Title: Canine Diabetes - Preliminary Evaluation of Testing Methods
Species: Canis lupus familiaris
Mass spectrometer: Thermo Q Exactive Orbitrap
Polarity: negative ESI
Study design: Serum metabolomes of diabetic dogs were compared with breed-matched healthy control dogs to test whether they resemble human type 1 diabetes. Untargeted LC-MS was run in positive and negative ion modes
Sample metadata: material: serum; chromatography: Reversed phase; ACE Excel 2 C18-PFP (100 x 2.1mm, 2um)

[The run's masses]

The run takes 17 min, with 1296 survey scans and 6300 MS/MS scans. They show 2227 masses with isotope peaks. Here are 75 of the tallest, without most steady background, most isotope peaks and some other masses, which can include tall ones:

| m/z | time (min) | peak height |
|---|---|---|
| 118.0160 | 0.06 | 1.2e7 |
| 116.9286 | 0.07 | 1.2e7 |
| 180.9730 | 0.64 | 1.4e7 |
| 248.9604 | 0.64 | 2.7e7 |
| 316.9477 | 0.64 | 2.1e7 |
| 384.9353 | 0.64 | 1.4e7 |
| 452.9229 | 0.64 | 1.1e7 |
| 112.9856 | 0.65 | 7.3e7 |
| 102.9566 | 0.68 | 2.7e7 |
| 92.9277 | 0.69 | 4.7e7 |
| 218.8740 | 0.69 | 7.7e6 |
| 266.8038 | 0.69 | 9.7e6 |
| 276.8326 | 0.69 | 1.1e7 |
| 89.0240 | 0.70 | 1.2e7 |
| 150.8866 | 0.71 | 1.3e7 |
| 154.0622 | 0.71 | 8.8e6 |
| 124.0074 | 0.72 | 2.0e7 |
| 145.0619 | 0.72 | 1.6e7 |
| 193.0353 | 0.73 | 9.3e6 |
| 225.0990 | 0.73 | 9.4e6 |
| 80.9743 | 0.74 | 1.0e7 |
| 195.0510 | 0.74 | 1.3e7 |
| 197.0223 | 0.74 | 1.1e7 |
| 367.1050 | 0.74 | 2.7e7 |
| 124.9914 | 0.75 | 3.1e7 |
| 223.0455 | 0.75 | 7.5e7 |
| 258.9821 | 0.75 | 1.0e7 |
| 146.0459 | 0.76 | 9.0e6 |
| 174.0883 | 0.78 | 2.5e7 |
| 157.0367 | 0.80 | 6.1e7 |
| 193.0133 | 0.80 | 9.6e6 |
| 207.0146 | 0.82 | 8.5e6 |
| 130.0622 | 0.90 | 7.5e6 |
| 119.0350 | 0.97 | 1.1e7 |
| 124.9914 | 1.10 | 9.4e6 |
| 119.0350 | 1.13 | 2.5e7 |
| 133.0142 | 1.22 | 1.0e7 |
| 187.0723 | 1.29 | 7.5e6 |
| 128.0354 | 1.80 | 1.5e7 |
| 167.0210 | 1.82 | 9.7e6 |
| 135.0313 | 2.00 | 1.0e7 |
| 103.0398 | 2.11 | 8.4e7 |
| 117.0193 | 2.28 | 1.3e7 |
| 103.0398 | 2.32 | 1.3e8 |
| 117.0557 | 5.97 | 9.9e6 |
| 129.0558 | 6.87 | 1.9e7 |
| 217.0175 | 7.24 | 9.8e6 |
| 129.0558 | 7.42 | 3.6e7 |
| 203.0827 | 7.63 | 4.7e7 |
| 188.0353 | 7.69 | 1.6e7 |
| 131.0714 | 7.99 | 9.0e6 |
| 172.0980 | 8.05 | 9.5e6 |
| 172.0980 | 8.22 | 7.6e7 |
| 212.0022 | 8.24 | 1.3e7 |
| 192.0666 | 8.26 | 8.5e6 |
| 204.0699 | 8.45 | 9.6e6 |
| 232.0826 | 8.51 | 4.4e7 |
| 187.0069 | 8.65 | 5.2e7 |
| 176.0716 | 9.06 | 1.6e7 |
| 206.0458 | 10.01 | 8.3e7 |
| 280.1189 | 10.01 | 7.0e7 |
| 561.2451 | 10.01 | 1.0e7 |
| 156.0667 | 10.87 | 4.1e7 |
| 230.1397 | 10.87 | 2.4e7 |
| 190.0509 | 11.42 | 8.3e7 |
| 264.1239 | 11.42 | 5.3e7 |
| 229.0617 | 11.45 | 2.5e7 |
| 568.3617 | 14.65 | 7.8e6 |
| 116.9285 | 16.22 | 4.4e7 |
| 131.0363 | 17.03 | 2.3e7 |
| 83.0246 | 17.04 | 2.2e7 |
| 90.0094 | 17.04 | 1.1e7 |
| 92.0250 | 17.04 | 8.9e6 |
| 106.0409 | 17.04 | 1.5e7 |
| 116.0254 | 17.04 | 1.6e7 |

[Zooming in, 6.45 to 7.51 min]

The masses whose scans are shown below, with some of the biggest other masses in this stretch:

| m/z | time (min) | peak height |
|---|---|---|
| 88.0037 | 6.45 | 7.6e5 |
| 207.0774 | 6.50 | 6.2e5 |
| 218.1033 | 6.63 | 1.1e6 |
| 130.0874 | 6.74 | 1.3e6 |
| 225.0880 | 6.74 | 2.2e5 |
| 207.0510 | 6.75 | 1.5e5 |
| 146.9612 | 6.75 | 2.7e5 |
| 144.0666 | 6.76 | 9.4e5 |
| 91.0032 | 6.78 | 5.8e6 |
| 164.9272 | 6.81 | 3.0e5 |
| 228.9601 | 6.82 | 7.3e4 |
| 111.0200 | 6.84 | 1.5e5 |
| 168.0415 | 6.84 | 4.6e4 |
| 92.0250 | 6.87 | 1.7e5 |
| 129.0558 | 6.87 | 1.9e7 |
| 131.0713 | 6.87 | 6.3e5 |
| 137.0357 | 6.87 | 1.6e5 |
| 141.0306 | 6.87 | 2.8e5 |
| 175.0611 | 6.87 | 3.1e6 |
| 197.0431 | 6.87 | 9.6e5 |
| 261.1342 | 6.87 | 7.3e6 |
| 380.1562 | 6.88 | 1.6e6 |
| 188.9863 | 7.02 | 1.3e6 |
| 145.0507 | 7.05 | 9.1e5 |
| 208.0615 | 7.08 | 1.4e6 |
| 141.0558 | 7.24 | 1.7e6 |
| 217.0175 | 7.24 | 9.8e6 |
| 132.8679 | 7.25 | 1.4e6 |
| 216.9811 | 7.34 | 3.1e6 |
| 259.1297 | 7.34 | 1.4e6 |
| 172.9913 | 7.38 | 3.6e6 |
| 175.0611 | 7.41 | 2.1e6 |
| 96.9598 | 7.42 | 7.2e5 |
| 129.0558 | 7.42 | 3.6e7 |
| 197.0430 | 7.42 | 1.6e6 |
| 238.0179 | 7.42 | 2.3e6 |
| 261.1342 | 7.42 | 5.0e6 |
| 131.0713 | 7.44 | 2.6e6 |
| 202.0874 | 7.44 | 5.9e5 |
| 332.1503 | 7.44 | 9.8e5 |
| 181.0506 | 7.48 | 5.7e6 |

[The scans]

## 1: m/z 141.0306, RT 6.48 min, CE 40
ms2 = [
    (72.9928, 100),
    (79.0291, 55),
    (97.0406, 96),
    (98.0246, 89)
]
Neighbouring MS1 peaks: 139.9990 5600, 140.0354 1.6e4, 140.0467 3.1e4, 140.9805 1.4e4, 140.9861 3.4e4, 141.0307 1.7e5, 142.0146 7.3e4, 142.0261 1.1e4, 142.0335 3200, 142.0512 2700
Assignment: Composition C5H5N2O3-; not identified further.
Annotated peaks: 98.0246: C4H4NO2- (HNCO lost) | 97.0406: C4H5N2O- (CO2 lost) | 72.9928: C2HO3- (C3H4N2 lost)

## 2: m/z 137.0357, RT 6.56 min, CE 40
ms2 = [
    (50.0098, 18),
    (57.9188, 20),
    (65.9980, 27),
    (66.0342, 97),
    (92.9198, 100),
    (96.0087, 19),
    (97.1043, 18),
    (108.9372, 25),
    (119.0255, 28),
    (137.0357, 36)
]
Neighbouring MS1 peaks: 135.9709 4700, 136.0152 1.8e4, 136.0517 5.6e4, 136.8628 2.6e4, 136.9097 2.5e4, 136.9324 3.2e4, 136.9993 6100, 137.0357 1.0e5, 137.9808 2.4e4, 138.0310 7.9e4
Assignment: Composition C6H5N2O2-; not identified further. The spectrum may be mixed.

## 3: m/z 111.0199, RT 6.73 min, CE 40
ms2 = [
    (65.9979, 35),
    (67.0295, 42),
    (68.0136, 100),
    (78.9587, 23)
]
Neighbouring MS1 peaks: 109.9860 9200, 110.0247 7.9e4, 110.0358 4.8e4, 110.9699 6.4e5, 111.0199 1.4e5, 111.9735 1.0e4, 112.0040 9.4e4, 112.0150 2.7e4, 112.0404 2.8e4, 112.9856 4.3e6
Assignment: C4H3N2O2-; most likely C4H4N2O2 as [M-H]-. No structure assigned.
Annotated peaks: 68.0136: C3H2NO- (HNCO lost) | 67.0295: C3H3N2- (CO2 lost) | 65.9979: C3NO- (CH3NO lost)

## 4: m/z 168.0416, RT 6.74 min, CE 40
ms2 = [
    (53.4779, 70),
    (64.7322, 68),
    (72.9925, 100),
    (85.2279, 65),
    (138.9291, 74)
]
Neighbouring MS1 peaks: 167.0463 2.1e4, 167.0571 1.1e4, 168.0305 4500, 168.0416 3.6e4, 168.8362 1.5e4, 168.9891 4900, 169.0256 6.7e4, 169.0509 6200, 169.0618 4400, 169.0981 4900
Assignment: Best ion formula, uncertain: C6H6N3O3-. A better scan would help confirm this. Some main peaks are unassigned, so the spectrum may be mixed.

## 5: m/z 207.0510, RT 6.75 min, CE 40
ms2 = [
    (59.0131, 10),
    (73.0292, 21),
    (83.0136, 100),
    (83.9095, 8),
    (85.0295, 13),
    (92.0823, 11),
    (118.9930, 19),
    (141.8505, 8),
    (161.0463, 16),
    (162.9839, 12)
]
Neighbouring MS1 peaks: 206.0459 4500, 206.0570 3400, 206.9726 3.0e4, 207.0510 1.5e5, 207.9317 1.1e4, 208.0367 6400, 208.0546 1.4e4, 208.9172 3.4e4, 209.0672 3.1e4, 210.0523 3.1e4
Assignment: Composition C7H11O7-; not identified further.
Annotated peaks: 161.0463: C6H9O5- (CH2O2 lost) | 85.0295: C4H5O2- | 83.0136: C4H3O2- | 73.0292: C3H5O2- | 59.0131: C2H3O2-

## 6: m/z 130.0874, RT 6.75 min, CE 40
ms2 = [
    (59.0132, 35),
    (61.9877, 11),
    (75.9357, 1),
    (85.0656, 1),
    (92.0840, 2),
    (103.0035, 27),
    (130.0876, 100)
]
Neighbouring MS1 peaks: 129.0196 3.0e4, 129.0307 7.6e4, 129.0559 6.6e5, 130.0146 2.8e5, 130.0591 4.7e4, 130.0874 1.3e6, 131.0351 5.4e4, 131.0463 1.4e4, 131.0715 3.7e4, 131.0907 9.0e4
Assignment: Composition C6H12NO2-; not identified further.

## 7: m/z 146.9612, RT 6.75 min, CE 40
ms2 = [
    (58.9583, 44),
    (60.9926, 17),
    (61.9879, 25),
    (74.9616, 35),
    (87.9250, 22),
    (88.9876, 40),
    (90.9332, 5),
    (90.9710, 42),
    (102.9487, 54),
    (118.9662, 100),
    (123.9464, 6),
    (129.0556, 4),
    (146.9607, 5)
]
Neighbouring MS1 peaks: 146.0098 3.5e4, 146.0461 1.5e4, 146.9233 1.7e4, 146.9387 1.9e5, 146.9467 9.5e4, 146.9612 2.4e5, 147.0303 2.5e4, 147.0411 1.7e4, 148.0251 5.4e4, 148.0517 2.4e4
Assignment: Reads as inorganic or metal-containing ion. The spectrum may be mixed.

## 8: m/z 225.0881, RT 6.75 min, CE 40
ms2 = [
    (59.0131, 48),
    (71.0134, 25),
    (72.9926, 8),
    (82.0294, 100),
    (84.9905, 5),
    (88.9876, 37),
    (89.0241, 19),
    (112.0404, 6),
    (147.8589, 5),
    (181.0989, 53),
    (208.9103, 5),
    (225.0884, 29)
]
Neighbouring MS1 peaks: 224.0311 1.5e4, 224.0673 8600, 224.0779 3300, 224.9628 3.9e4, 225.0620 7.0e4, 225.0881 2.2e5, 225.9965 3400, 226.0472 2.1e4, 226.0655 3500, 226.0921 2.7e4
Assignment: [M-H]- of C10H14N2O4; a weak lead is PyroGlu-Pro, O=C1CCC(C(=O)N2CCCC2C(=O)O)N1 or something close to it. Likely class: Carboxylic acids and derivatives.
Possible structures for C10H14N2O4 [M-H]- (probability): PyroGlu-Pro, O=C1CCC(C(=O)N2CCCC2C(=O)O)N1 (0.44) | O=C(O)C1CCC(=O)N1C(=O)C1CCCN1 (0.09) | Cyclo(Pro-Glu), O=C(O)CCC1NC(=O)C2CCCN2C1=O (0.05) | none of these (0.42)
Annotated peaks: 225.0884: precursor | 181.0989: C9H13N2O2- (CO2 lost) | 112.0404: C5H6NO2- | 89.0241: C3H5O3- | 88.9876: C2HO4- | 82.0294: C4H4NO- | 72.9926: C2HO3- | 71.0134: C3H3O2- | 59.0131: C2H3O2-

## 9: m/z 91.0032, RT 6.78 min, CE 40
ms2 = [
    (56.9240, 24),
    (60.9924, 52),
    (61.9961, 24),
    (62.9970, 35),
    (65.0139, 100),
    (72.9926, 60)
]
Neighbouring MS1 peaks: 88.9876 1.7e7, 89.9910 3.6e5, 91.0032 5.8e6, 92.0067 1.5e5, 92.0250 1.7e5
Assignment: Precursor loses H2O to 72.9926, CH2O to 60.9924. Formula: undetermined. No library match.

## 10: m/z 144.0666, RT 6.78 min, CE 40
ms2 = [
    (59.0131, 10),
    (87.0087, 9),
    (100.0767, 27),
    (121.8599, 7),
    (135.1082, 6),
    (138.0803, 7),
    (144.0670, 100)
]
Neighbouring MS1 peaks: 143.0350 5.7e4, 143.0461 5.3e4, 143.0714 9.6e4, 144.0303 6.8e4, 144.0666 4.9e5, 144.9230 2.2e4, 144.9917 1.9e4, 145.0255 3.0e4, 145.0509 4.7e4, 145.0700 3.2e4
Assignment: C6H10NO3-; most likely C6H11NO3 as [M-H]-. No structure assigned.
Possible structures for C6H11NO3 [M-H]- (probability): 4-amino-2-oxohexanoic acid, CCC(N)CC(=O)C(=O)O (0.21) | none of these (0.79)
Annotated peaks: 144.0670: precursor | 100.0767: C5H10NO- (CO2 lost) | 87.0087: C3H3O3- (C3H7N lost) | 59.0131: C2H3O2- (C4H7NO lost)

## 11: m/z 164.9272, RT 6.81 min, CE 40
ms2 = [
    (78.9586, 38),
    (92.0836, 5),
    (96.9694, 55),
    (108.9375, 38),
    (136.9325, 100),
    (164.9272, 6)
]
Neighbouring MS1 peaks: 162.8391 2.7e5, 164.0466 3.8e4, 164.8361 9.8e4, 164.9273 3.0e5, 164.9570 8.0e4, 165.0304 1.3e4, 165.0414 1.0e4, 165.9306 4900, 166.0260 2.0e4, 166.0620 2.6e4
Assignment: Reads as inorganic or metal-containing ion.

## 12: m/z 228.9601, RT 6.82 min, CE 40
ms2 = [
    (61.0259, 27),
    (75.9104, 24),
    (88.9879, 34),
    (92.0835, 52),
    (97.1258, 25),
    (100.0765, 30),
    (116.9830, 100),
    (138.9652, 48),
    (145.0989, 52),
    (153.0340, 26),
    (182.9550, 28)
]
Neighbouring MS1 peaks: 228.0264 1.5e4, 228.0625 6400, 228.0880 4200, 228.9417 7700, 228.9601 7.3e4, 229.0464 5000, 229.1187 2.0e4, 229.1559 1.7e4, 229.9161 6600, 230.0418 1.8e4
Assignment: Precursor loses CH2O2 to 182.9550. Formula: undetermined. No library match.

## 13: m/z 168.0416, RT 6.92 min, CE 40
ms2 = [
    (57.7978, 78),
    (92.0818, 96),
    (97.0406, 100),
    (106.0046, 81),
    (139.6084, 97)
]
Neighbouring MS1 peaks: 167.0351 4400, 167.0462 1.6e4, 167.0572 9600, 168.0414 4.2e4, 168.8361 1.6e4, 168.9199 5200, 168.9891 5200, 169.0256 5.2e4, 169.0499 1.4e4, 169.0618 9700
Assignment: Best ion formula, uncertain: C6H6N3O3-. Some main peaks are unassigned, so the spectrum may be mixed.

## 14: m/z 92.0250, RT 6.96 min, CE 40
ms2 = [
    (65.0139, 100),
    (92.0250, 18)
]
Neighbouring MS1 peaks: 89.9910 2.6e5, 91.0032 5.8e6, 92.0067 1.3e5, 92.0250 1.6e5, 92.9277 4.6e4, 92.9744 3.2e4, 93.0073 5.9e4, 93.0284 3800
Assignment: C4H2N3-; most likely C4H3N3 as [M-H]-. No structure assigned.
Possible structures for C4H3N3 [M-H]- (probability): 2-(aminomethylidene)propanedinitrile, N#CC(C#N)=CN (0.29) | 2-aminobut-2-enedinitrile, N#CC=C(N)C#N (0.05) | 1H-pyrazole-4-carbonitrile, N#Cc1cn[nH]c1 (0.04) | none of these (0.62)
Annotated peaks: 92.0250: precursor | 65.0139: C3HN2- (HCN lost)

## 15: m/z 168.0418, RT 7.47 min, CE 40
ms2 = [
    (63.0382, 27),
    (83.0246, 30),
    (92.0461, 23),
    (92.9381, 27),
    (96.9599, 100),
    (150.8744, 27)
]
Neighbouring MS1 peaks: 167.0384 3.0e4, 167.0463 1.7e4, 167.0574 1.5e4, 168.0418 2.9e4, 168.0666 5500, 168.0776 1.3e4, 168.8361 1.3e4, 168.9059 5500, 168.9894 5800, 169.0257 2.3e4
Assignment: Best ion formula, uncertain: C6H6N3O3-. This ion alone may not settle the call. Some main peaks are unassigned, so the spectrum may be mixed. The spectrum may be mixed.

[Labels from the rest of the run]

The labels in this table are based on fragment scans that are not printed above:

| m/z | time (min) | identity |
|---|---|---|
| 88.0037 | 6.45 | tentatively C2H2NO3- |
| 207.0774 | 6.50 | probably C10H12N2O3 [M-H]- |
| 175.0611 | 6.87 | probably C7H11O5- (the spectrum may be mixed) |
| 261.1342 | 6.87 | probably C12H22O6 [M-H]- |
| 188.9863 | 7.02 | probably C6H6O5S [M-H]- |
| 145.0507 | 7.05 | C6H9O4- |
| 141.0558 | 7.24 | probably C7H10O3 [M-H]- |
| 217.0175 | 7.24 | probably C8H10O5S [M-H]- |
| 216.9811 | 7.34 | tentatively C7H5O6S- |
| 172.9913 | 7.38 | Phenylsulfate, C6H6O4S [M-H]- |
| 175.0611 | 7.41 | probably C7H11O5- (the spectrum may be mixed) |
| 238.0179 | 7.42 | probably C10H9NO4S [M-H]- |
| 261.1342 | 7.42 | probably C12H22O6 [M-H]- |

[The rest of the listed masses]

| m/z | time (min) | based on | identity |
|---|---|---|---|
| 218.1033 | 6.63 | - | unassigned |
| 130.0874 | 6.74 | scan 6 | probably C6H12NO2- |
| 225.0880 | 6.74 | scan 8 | tentatively PyroGlu-Pro or an isomer, C10H14N2O4 [M-H]- |
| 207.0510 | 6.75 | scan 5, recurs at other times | C7H11O7- (perhaps background, or a peak's tail) |
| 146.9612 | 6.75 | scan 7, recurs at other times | probably an inorganic or metal-containing ion (perhaps background, or a peak's tail) |
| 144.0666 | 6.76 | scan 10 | probably C6H11NO3 [M-H]- |
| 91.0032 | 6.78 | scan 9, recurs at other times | unassigned (perhaps background, or a peak's tail) |
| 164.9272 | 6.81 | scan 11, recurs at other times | probably an inorganic or metal-containing ion (perhaps background, or a peak's tail) |
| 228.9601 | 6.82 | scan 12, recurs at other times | unassigned (perhaps background, or a peak's tail) |
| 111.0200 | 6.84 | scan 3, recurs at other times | probably C4H4N2O2 [M-H]- (perhaps background, or a peak's tail) |
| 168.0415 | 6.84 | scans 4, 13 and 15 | tentatively C6H6N3O3- (the spectrum may be mixed) |
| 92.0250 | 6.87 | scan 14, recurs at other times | probably C4H3N3 [M-H]- (perhaps background, or a peak's tail) |
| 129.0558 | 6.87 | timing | probably [M-H]- of the molecule that gives 175.0611 (C6H10O3) |
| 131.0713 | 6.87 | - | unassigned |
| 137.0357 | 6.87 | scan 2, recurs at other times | probably C6H5N2O2- (the spectrum may be mixed) (perhaps background, or a peak's tail) |
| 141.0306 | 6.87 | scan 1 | C5H5N2O3- |
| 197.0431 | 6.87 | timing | probably [M-H+HCOONa]- of the molecule that gives 175.0611 (C6H10O3) |
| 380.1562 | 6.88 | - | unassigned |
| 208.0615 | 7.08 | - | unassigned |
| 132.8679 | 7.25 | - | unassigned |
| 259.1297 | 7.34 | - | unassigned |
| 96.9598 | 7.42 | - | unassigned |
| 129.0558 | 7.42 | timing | probably [M-H]- of the molecule that gives 175.0611 (C6H10O3) |
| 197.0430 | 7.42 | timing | probably [M-H+HCOONa]- of the molecule that gives 175.0611 (C6H10O3) |
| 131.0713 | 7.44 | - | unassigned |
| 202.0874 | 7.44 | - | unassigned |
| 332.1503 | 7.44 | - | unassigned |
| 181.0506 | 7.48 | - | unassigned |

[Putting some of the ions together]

- At 6.87 min, 3 masses probably come from one molecule, C6H10O3: 175.0611 [M+HCOO]-, 129.0558 [M-H]- and 197.0431 [M-H+HCOONa]-.
- At 7.41 min, 3 masses probably come from one molecule, C6H10O3: 175.0611 [M+HCOO]-, 129.0558 [M-H]- and 197.0430 [M-H+HCOONa]-.